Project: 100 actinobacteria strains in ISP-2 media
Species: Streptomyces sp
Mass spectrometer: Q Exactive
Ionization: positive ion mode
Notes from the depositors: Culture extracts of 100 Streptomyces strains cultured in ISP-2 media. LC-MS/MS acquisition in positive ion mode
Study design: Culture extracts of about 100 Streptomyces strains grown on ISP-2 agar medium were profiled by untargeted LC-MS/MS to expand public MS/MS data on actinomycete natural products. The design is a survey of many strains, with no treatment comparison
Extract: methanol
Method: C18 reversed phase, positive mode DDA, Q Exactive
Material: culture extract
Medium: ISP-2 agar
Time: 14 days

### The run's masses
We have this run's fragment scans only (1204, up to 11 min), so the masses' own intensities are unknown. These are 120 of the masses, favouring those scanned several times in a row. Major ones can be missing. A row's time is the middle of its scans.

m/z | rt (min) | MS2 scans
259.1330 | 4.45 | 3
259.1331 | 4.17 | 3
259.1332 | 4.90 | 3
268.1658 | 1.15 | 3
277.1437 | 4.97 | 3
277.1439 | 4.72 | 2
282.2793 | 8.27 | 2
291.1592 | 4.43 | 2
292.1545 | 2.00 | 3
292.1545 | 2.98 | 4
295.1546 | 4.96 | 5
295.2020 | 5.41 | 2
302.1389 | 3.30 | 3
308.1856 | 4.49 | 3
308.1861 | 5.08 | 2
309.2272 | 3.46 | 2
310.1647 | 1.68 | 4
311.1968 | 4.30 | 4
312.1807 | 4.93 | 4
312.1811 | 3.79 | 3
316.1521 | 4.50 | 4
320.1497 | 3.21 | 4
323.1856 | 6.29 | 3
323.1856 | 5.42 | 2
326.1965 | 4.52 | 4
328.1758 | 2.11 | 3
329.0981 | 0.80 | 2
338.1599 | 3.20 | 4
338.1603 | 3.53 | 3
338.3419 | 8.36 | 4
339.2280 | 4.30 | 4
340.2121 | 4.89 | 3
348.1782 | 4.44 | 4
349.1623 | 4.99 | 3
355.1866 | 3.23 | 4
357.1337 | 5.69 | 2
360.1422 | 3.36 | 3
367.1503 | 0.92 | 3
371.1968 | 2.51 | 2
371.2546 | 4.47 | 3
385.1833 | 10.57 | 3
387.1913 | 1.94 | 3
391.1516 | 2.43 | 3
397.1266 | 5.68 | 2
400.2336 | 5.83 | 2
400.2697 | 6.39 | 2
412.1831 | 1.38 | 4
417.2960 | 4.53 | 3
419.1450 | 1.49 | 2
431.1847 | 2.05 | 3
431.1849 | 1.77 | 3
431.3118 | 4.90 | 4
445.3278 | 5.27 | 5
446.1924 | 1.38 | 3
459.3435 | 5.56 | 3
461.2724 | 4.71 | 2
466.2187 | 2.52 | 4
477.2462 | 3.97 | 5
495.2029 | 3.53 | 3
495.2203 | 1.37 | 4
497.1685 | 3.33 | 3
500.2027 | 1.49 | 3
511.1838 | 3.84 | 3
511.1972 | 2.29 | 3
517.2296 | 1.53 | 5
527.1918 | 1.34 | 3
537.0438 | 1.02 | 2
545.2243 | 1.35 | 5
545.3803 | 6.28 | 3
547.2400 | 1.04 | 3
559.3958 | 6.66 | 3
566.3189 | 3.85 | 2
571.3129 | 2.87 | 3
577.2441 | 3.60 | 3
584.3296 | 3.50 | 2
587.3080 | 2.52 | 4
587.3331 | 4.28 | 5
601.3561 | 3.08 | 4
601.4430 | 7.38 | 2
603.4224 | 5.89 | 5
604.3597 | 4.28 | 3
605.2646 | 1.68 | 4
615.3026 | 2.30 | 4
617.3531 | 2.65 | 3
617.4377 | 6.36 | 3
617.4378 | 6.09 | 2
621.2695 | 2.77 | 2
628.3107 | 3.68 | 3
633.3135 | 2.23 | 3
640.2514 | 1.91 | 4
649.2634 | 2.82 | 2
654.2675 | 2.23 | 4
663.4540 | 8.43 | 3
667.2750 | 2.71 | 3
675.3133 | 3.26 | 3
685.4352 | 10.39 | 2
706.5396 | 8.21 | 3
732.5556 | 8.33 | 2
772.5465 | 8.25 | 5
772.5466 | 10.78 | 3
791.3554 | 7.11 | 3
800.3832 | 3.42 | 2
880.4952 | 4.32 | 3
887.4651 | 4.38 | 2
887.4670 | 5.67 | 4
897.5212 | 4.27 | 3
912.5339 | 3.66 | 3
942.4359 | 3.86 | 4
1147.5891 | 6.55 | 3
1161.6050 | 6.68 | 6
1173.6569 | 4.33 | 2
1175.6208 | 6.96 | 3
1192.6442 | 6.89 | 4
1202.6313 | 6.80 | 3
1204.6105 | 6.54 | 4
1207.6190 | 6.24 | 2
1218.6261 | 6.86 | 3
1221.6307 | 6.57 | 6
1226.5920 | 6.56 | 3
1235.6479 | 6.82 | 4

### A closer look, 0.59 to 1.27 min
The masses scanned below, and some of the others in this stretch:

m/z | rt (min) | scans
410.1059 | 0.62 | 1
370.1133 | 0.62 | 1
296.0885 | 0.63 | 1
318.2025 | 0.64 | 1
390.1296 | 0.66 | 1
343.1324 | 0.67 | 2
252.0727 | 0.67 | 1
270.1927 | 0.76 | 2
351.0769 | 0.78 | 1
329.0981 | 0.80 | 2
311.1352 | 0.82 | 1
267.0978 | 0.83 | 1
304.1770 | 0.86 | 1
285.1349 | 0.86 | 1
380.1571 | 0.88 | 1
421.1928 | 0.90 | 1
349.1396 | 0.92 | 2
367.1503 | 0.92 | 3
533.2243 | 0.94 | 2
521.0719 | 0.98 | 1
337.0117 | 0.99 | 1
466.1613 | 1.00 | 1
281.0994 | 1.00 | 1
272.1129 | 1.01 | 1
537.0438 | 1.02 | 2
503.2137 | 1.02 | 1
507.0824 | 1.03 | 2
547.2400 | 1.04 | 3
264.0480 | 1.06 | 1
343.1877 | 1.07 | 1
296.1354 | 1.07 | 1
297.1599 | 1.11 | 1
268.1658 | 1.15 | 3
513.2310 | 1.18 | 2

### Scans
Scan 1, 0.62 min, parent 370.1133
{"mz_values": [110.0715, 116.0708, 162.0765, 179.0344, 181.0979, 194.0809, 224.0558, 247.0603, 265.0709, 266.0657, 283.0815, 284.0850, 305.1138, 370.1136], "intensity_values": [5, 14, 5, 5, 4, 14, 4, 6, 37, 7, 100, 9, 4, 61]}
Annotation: Precursor loses C6H8O6 to 194.0809. Fragments with one fitting formula: 116.0708 C5H10NO2+. No confident formula. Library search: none.

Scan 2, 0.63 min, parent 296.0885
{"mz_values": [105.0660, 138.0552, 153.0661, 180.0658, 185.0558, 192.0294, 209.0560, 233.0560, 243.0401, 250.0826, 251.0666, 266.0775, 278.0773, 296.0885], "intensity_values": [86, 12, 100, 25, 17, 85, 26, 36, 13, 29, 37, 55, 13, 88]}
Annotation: Ion formula probably C12H14N3O6+. Estimated probability 0.57.
Peaks: 296.0885 C12H14N3O6+ precursor | 278.0773 C12H12N3O5+ | 266.0775 C11H12N3O5+ | 251.0666 C11H11N2O5+ | 250.0826 C11H12N3O4+ | 243.0401 C12H7N2O4+ | 233.0560 C11H9N2O4+ | 209.0560 C9H9N2O4+ | 192.0294 C9H6NO4+ | 185.0558 C7H9N2O4+ | 180.0658 C9H10NO3+ | 153.0661 C7H9N2O2+ | 138.0552 C7H8NO2+ | 105.0660 C3H9N2O2+

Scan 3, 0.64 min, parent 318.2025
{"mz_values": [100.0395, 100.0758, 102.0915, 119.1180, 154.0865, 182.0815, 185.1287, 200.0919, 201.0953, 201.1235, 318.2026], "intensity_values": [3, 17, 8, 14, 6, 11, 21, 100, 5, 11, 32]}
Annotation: Ion C14H28N3O5+, likely [M+H]+ of C14H27N3O5; structure open. Estimated probability 0.89.
Peaks: 318.2026 C14H28N3O5+ precursor | 201.1235 C9H17N2O3+ | 200.0919 C9H14NO4+ | 185.1287 C9H17N2O2+ | 154.0865 C8H12NO2+ | 119.1180 C5H15N2O+ | 102.0915 C5H12NO+ | 100.0758 C5H10NO+
Structure candidates for C14H27N3O5 [M+H]+, most likely first: NCCCCCN(O)C(=O)CCC(=O)NCCCCC(=O)O (in silico) (13%) | CC(C)C(NC(=O)CCC(=O)N(O)CCCCCN)C(=O)O (in silico) (3%) | other (84%)

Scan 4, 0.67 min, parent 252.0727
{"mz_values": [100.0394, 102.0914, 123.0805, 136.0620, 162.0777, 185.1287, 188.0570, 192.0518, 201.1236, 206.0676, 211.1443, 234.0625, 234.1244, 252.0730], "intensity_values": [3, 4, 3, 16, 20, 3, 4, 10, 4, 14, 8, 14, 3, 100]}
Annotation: Tentatively 2-(9H-purin-6-ylamino)butanedioic acid, O=C(O)CC(Nc1ncnc2[nH]cnc12)C(=O)O (C9H9N5O4, [M+H]+). Estimated probability 0.66. Likely class: Carboxylic acids and derivatives.
Peaks: 252.0730 C9H10N5O4+ precursor | 234.0625 C9H8N5O3+ | 206.0676 C8H8N5O2+ | 192.0518 C7H6N5O2+ | 188.0570 C8H6N5O+ | 162.0777 C7H8N5+ | 136.0620 C5H6N5+ | 100.0394 C4H6NO2+
Structure candidates for C9H9N5O4 [M+H]+, most likely first: 2-(9H-purin-6-ylamino)butanedioic acid, O=C(O)CC(Nc1ncnc2[nH]cnc12)C(=O)O (66%) | other (34%)

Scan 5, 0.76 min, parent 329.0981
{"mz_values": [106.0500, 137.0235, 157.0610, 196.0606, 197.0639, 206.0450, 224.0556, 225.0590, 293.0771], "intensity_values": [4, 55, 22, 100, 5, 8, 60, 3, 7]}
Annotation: Ion C13H17N2O8+, likely [M+H]+ of C13H16N2O8; structure open. Estimated probability 1.00.
Peaks: 293.0771 C13H13N2O6+ | 224.0556 C10H10NO5+ | 206.0450 C10H8NO4+ | 196.0606 C9H10NO4+ | 157.0610 C6H9N2O3+ | 137.0235 C7H5O3+
Structure candidates for C13H16N2O8 [M+H]+, most likely first: O=C(NC(CO)C(=O)NC(CO)C(=O)O)c1cccc(O)c1O (in silico) (9%) | NC(CO)C(=O)OCC(NC(=O)c1cccc(O)c1O)C(=O)O (3%) | other (88%)

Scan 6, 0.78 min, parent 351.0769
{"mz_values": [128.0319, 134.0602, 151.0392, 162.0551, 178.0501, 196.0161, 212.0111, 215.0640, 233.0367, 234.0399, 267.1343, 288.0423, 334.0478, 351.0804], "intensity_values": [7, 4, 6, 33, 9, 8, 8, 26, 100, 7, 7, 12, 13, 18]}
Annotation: Ranked ion formulas (unconfirmed): C13H20ClN2O5S+, score 0.14. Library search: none.

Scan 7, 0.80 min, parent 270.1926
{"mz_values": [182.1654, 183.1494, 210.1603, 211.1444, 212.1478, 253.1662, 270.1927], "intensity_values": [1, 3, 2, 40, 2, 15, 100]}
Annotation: Ion C12H24N5O2+, likely [M+H]+ of C12H23N5O2; structure open. Estimated probability 0.99.
Peaks: 270.1927 C12H24N5O2+ precursor | 253.1662 C12H21N4O2+ | 211.1444 C11H19N2O2+ | 210.1603 C11H20N3O+ | 183.1494 C10H19N2O+
Structure candidates for C12H23N5O2 [M+H]+, most likely first: cyclo(L-Leu-Arg), CC(C)CC1NC(=O)C(CCCNC(=N)N)NC1=O (43%) | CCC(C)C1NC(=O)C(CCCNC(=N)N)NC1=O (in silico) (4%) | other (53%)

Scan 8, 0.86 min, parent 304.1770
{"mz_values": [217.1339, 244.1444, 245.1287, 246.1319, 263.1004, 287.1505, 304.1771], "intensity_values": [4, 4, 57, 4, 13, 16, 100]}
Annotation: Ion C15H22N5O2+, likely [M+H]+ of C15H21N5O2; structure open. Estimated probability 0.98. Likely class: Carboxylic acids and derivatives.
Peaks: 304.1771 C15H22N5O2+ precursor | 287.1505 C15H19N4O2+ | 245.1287 C14H17N2O2+ | 244.1444 C14H18N3O+ | 217.1339 C13H17N2O+
Structure candidates for C15H21N5O2 [M+H]+, most likely first: N=C(N)NCCCC1NC(=O)C(Cc2ccccc2)NC1=O (45%) | other (55%)

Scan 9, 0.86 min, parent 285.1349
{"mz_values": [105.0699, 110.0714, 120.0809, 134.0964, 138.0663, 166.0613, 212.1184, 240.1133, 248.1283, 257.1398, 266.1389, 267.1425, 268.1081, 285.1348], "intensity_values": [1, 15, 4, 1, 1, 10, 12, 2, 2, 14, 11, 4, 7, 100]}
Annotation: Ion formula probably C15H17N4O2+. Estimated probability 0.70.
Peaks: 285.1348 C15H17N4O2+ precursor | 268.1081 C15H14N3O2+ | 257.1398 C14H17N4O+ | 240.1133 C14H14N3O+ | 212.1184 C13H14N3+ | 166.0613 C7H8N3O2+ | 138.0663 C6H8N3O+ | 134.0964 C9H12N+ | 120.0809 C8H10N+ | 110.0714 C5H8N3+ | 105.0699 C8H9+
Structure candidates for C15H16N4O2 [M+H]+, most likely first: CYCLO(-HIS-PHE), O=C1NC(Cc2cnc[nH]2)C(=O)NC1Cc1ccccc1 (34%) | other (66%)

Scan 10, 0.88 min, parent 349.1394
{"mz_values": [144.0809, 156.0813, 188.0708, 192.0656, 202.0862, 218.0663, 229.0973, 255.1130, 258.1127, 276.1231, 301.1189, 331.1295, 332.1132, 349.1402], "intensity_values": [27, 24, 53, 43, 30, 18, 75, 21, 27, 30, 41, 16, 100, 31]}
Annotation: Composition C17H21N2O6+; not identified further. Estimated probability 1.00.
Peaks: 349.1402 C17H21N2O6+ precursor | 332.1132 C17H18NO6+ | 331.1295 C17H19N2O5+ | 301.1189 C16H17N2O4+ | 276.1231 C15H18NO4+ | 258.1127 C15H16NO3+ | 255.1130 C15H15N2O2+ | 229.0973 C13H13N2O2+ | 218.0663 C8H12NO6+ | 202.0862 C12H12NO2+ | 192.0656 C10H10NO3+ | 188.0708 C11H10NO2+ | 156.0813 C11H10N+ | 144.0809 C10H10N+

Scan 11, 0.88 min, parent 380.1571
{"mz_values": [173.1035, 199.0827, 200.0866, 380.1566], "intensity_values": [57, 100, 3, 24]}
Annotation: No confident formula. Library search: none.

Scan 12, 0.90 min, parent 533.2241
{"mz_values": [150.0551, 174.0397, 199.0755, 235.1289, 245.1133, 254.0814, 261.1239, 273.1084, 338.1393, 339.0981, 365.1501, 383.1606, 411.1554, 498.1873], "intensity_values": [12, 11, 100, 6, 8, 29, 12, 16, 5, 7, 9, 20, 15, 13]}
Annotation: Precursor loses H2O + NH3 to 498.1873. No confident formula. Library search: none.

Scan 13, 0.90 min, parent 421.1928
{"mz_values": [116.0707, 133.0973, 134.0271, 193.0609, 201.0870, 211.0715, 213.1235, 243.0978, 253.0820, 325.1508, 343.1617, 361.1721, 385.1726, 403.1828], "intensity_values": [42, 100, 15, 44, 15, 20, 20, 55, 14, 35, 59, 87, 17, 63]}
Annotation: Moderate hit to Schizokinen, CC(=O)N(O)CCCNC(=O)CC(O)(CC(=O)NCCCN(O)C(C)=O)C(=O)O; C16H28N4O9 as [M+H]+. The formula is firmer than the structure.
Peaks: 403.1828 C16H27N4O8+ | 361.1721 C14H25N4O7+ | 343.1617 C14H23N4O6+ | 243.0978 C10H15N2O5+ | 211.0715 C9H11N2O4+ | 201.0870 C8H13N2O4+ | 193.0609 C9H9N2O3+ | 133.0973 C5H13N2O2+ | 116.0707 C5H10NO2+

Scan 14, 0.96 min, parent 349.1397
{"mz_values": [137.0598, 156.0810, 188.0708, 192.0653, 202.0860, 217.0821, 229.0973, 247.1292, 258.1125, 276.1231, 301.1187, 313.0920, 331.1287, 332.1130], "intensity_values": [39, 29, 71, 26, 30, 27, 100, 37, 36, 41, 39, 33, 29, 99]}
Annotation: Composition C17H21N2O6+; not identified further. Estimated probability 1.00.
Peaks: 332.1130 C17H18NO6+ | 331.1287 C17H19N2O5+ | 301.1187 C16H17N2O4+ | 276.1231 C15H18NO4+ | 258.1125 C15H16NO3+ | 229.0973 C13H13N2O2+ | 217.0821 C8H13N2O5+ | 202.0860 C12H12NO2+ | 192.0653 C10H10NO3+ | 188.0708 C11H10NO2+ | 156.0810 C11H10N+ | 137.0598 C8H9O2+

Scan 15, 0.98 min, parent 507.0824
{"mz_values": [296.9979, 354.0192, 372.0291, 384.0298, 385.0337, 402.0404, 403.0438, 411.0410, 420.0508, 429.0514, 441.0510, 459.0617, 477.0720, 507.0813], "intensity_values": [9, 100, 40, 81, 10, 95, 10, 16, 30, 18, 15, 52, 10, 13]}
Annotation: Precursor loses CH2O to 477.0720. Ranked ion formulas (unconfirmed): C20H19N4O10S+, score 0.14. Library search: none.

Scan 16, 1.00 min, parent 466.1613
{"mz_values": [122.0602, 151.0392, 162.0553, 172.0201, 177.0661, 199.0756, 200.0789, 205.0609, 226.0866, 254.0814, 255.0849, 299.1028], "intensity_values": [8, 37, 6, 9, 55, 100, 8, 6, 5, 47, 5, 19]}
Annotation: Ranked ion formulas (unconfirmed): C24H24N3O7+, score 0.36. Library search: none.

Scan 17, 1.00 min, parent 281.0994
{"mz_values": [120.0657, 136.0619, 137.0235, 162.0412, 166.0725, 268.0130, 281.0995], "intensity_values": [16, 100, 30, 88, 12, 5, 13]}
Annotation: Ion C10H13N6O4+, likely [M+H]+ of C10H12N6O4; structure open. Estimated probability 0.97.
Peaks: 281.0995 C10H13N6O4+ precursor | 166.0725 C6H8N5O+ | 162.0412 C6H4N5O+ | 136.0619 C5H6N5+ | 120.0657 C4H10NO3+
Structure candidates for C10H12N6O4 [M+H]+, most likely first: 3-hydroxy-2-(7H-purin-6-ylcarbamoylamino)butanoic acid, CC(O)C(NC(=O)Nc1ncnc2nc[nH]c12)C(=O)O (50%) | other (50%)

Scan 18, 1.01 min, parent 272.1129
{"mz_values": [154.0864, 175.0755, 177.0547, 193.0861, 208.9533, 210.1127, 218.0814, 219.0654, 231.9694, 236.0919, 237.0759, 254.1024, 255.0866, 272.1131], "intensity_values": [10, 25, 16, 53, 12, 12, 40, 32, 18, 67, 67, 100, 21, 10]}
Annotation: Ion C12H18NO6+, likely [M+H]+ of C12H17NO6; structure open. Estimated probability 0.91.
Peaks: 272.1131 C12H18NO6+ precursor | 255.0866 C12H15O6+ | 254.1024 C12H16NO5+ | 237.0759 C12H13O5+ | 236.0919 C12H14NO4+ | 219.0654 C12H11O4+ | 218.0814 C12H12NO3+ | 210.1127 C11H16NO3+ | 193.0861 C11H13O3+ | 177.0547 C10H9O3+ | 175.0755 C11H11O2+ | 154.0864 C8H12NO2+

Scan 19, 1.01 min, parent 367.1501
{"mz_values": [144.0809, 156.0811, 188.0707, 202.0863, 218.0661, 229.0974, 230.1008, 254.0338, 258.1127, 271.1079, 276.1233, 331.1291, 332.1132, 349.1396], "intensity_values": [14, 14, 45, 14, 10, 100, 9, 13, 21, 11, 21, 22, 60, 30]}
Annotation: Likely 1-beta-D-Glucopyranosyl-L-tryptophan, NC(Cc1cn(C2OC(CO)C(O)C(O)C2O)c2ccccc12)C(=O)O or a close isomer (C17H22N2O7, [M+H]+). Estimated probability 0.83.
Peaks: 349.1396 C17H21N2O6+ | 332.1132 C17H18NO6+ | 331.1291 C17H19N2O5+ | 276.1233 C15H18NO4+ | 271.1079 C15H15N2O3+ | 258.1127 C15H16NO3+ | 229.0974 C13H13N2O2+ | 218.0661 C8H12NO6+ | 202.0863 C12H12NO2+ | 188.0707 C11H10NO2+ | 156.0811 C11H10N+ | 144.0809 C10H10N+

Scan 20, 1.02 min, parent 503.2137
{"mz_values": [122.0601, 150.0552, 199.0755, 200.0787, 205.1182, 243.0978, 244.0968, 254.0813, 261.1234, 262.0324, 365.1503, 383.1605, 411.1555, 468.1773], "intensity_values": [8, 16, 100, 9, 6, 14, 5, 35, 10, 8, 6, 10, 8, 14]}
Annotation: Precursor loses H2O + NH3 to 468.1773. Ranked ion formulas (unconfirmed): C24H31N4O8+, score 0.09. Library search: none.

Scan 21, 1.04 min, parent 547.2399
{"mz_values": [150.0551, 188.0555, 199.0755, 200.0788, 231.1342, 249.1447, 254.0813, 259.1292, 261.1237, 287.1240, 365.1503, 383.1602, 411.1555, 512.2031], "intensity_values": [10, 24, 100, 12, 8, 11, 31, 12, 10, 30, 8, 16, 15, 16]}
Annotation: Precursor loses H2O + NH3 to 512.2031. No confident formula. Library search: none.

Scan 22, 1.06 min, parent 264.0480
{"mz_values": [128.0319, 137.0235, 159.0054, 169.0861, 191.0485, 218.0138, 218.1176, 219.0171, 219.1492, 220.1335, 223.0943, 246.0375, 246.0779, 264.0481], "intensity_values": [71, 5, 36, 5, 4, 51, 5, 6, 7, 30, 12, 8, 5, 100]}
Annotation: Ion C10H11NNaO6+, likely [M+Na]+ of C10H11NO6; structure open. Estimated probability 0.84.
Peaks: 264.0481 C10H11NNaO6+ precursor | 246.0375 C10H9NNaO5+ | 159.0054 C7H4NaO3+ | 137.0235 C7H5O3+ | 128.0319 C3H7NNaO3+
Structure candidates for C10H11NO6 [M+Na]+, most likely first: N-(2,3-Dihydroxybenzoyl)-serine, O=C(NC(CO)C(=O)O)c1cccc(O)c1O (46%) | other (54%)

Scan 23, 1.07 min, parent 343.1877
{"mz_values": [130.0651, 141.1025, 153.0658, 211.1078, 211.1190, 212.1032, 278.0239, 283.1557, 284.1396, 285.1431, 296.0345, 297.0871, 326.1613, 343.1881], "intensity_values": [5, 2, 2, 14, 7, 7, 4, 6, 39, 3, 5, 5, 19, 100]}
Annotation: Ion C17H23N6O2+, likely [M+H]+ of C17H22N6O2; structure open. Estimated probability 0.93.
Peaks: 343.1881 C17H23N6O2+ precursor | 326.1613 C17H20N5O2+ | 284.1396 C16H18N3O2+ | 283.1557 C16H19N4O+ | 211.1190 C9H15N4O2+ | 153.0658 C7H9N2O2+ | 141.1025 C7H13N2O+ | 130.0651 C9H8N+

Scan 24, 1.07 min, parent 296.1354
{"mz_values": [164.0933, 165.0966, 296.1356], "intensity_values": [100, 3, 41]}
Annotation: Tentatively n6-ethyladenosine, CCNc1ncnc2c1ncn2C1OC(CO)C(O)C1O or a related isomer (C12H17N5O4, [M+H]+). Estimated probability 0.61.
Peaks: 296.1356 C12H18N5O4+ precursor | 164.0933 C7H10N5+

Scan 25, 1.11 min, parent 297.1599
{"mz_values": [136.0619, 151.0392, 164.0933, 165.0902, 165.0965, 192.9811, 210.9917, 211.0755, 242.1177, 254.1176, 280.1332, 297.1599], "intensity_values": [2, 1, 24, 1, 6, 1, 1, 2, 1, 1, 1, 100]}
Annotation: Ion formula probably C18H21N2O2+.

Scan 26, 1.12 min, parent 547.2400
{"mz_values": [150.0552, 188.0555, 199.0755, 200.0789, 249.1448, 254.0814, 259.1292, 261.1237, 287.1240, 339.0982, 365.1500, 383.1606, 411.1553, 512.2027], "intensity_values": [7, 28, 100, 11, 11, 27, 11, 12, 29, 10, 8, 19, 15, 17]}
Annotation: Precursor loses H2O + NH3 to 512.2027. No confident formula. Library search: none.

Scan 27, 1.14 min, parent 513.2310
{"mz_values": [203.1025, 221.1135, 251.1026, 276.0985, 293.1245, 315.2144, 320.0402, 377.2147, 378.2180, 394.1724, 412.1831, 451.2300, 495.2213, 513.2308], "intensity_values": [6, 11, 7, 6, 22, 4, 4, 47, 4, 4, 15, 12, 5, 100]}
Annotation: Ion C21H33N6O9+, likely [M+H]+ of C21H32N6O9; structure open. Estimated probability 0.98. Likely class: Carboxylic acids and derivatives.
Peaks: 513.2308 C21H33N6O9+ precursor | 495.2213 C21H31N6O8+ | 451.2300 C20H31N6O6+ | 412.1831 C17H26N5O7+ | 394.1724 C17H24N5O6+ | 377.2147 C14H29N6O6+ | 315.2144 C13H27N6O3+ | 276.0985 C13H14N3O4+ | 251.1026 C12H15N2O4+ | 221.1135 C8H17N2O5+ | 203.1025 C8H15N2O4+
Structure candidates for C21H32N6O9 [M+H]+, most likely first: CC(O)C(NC(=O)C(NC(=O)C(CCCNC(=N)N)NC(=O)c1cccc(O)c1O)C(C)O)C(=O)O (in silico) (10%) | other (90%)

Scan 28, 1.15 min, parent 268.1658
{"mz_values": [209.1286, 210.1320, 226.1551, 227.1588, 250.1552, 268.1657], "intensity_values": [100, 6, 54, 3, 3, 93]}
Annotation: Ion C13H22N3O3+, likely [M+H]+ of C13H21N3O3; structure open. Estimated probability 0.95. Likely class: Carboxylic acids and derivatives.
Peaks: 268.1657 C13H22N3O3+ precursor | 226.1551 C11H20N3O2+ | 209.1286 C11H17N2O2+
Structure candidates for C13H21N3O3 [M+H]+, most likely first: CC(=O)NCCCCC1NC(=O)C2CCCN2C1=O (in silico) (21%) | other (79%)

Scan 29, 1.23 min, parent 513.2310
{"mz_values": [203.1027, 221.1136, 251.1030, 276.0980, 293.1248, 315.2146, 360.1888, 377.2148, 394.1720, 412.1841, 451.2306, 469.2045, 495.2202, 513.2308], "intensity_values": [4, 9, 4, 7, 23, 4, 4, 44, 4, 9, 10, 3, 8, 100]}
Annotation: Ion C21H33N6O9+, likely [M+H]+ of C21H32N6O9; structure open. Estimated probability 0.99. Likely class: Carboxylic acids and derivatives.
Peaks: 513.2308 C21H33N6O9+ precursor | 495.2202 C21H31N6O8+ | 469.2045 C19H29N6O8+ | 451.2306 C20H31N6O6+ | 412.1841 C17H26N5O7+ | 394.1720 C17H24N5O6+ | 377.2148 C14H29N6O6+ | 360.1888 C14H26N5O6+ | 315.2146 C13H27N6O3+ | 276.0980 C13H14N3O4+ | 203.1027 C8H15N2O4+
Structure candidates for C21H32N6O9 [M+H]+, most likely first: CC(O)C(NC(=O)C(NC(=O)C(CCCNC(=N)N)NC(=O)c1cccc(O)c1O)C(C)O)C(=O)O (in silico) (10%) | other (90%)

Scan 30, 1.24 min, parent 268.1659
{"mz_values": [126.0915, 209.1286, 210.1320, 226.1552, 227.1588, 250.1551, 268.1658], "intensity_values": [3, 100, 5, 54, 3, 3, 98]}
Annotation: Ion C13H22N3O3+, likely [M+H]+ of C13H21N3O3; structure open. Estimated probability 0.95. Likely class: Carboxylic acids and derivatives.
Peaks: 268.1658 C13H22N3O3+ precursor | 226.1552 C11H20N3O2+ | 209.1286 C11H17N2O2+
Structure candidates for C13H21N3O3 [M+H]+, most likely first: CC(=O)NCCCCC1NC(=O)C2CCCN2C1=O (in silico) (21%) | other (79%)

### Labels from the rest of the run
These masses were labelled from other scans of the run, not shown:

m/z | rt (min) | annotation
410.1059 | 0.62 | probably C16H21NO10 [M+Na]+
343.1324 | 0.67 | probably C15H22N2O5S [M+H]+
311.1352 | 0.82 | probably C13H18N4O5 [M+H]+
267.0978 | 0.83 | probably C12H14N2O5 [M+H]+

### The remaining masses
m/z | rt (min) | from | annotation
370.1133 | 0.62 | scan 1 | no label
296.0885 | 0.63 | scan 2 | tentatively C12H14N3O6+
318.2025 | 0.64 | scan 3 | probably C14H27N3O5 [M+H]+
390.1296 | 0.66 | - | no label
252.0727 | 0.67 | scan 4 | tentatively 2-(9H-purin-6-ylamino)butanedioic acid, C9H9N5O4 [M+H]+
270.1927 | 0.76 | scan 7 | probably C12H23N5O2 [M+H]+
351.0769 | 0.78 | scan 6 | no label
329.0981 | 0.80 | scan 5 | probably C13H16N2O8 [M+H]+
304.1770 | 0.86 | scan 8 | probably C15H21N5O2 [M+H]+
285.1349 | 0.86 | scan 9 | tentatively C15H17N4O2+
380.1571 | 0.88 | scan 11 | no label
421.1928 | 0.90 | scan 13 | tentatively Schizokinen or an isomer, C16H28N4O9 [M+H]+
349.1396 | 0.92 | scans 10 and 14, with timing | probably [M+H-H2O]+ of the molecule that gives 367.1503 (likely 1-beta-D-Glucopyranosyl-L-tryptophan or an isomer)
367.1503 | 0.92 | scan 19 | likely 1-beta-D-Glucopyranosyl-L-tryptophan or an isomer, C17H22N2O7 [M+H]+
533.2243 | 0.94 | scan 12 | no label
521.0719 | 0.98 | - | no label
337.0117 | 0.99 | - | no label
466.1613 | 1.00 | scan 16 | no label
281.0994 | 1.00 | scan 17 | probably C10H12N6O4 [M+H]+
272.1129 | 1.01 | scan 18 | probably C12H17NO6 [M+H]+
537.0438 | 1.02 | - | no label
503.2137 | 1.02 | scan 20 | no label
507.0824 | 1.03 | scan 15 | no label
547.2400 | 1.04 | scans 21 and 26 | no label
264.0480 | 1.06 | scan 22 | probably C10H11NO6 [M+Na]+
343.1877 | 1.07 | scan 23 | probably C17H22N6O2 [M+H]+
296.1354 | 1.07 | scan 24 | tentatively n6-ethyladenosine or an isomer, C12H17N5O4 [M+H]+
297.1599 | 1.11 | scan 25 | tentatively C18H21N2O2+
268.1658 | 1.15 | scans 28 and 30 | probably C13H21N3O3 [M+H]+
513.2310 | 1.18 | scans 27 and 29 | probably C21H32N6O9 [M+H]+

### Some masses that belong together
- At 0.92 min, 2 masses probably come from one molecule, likely 1-beta-D-Glucopyranosyl-L-tryptophan or an isomer (C17H22N2O7): 367.1503 [M+H]+ and 349.1396 [M+H-H2O]+.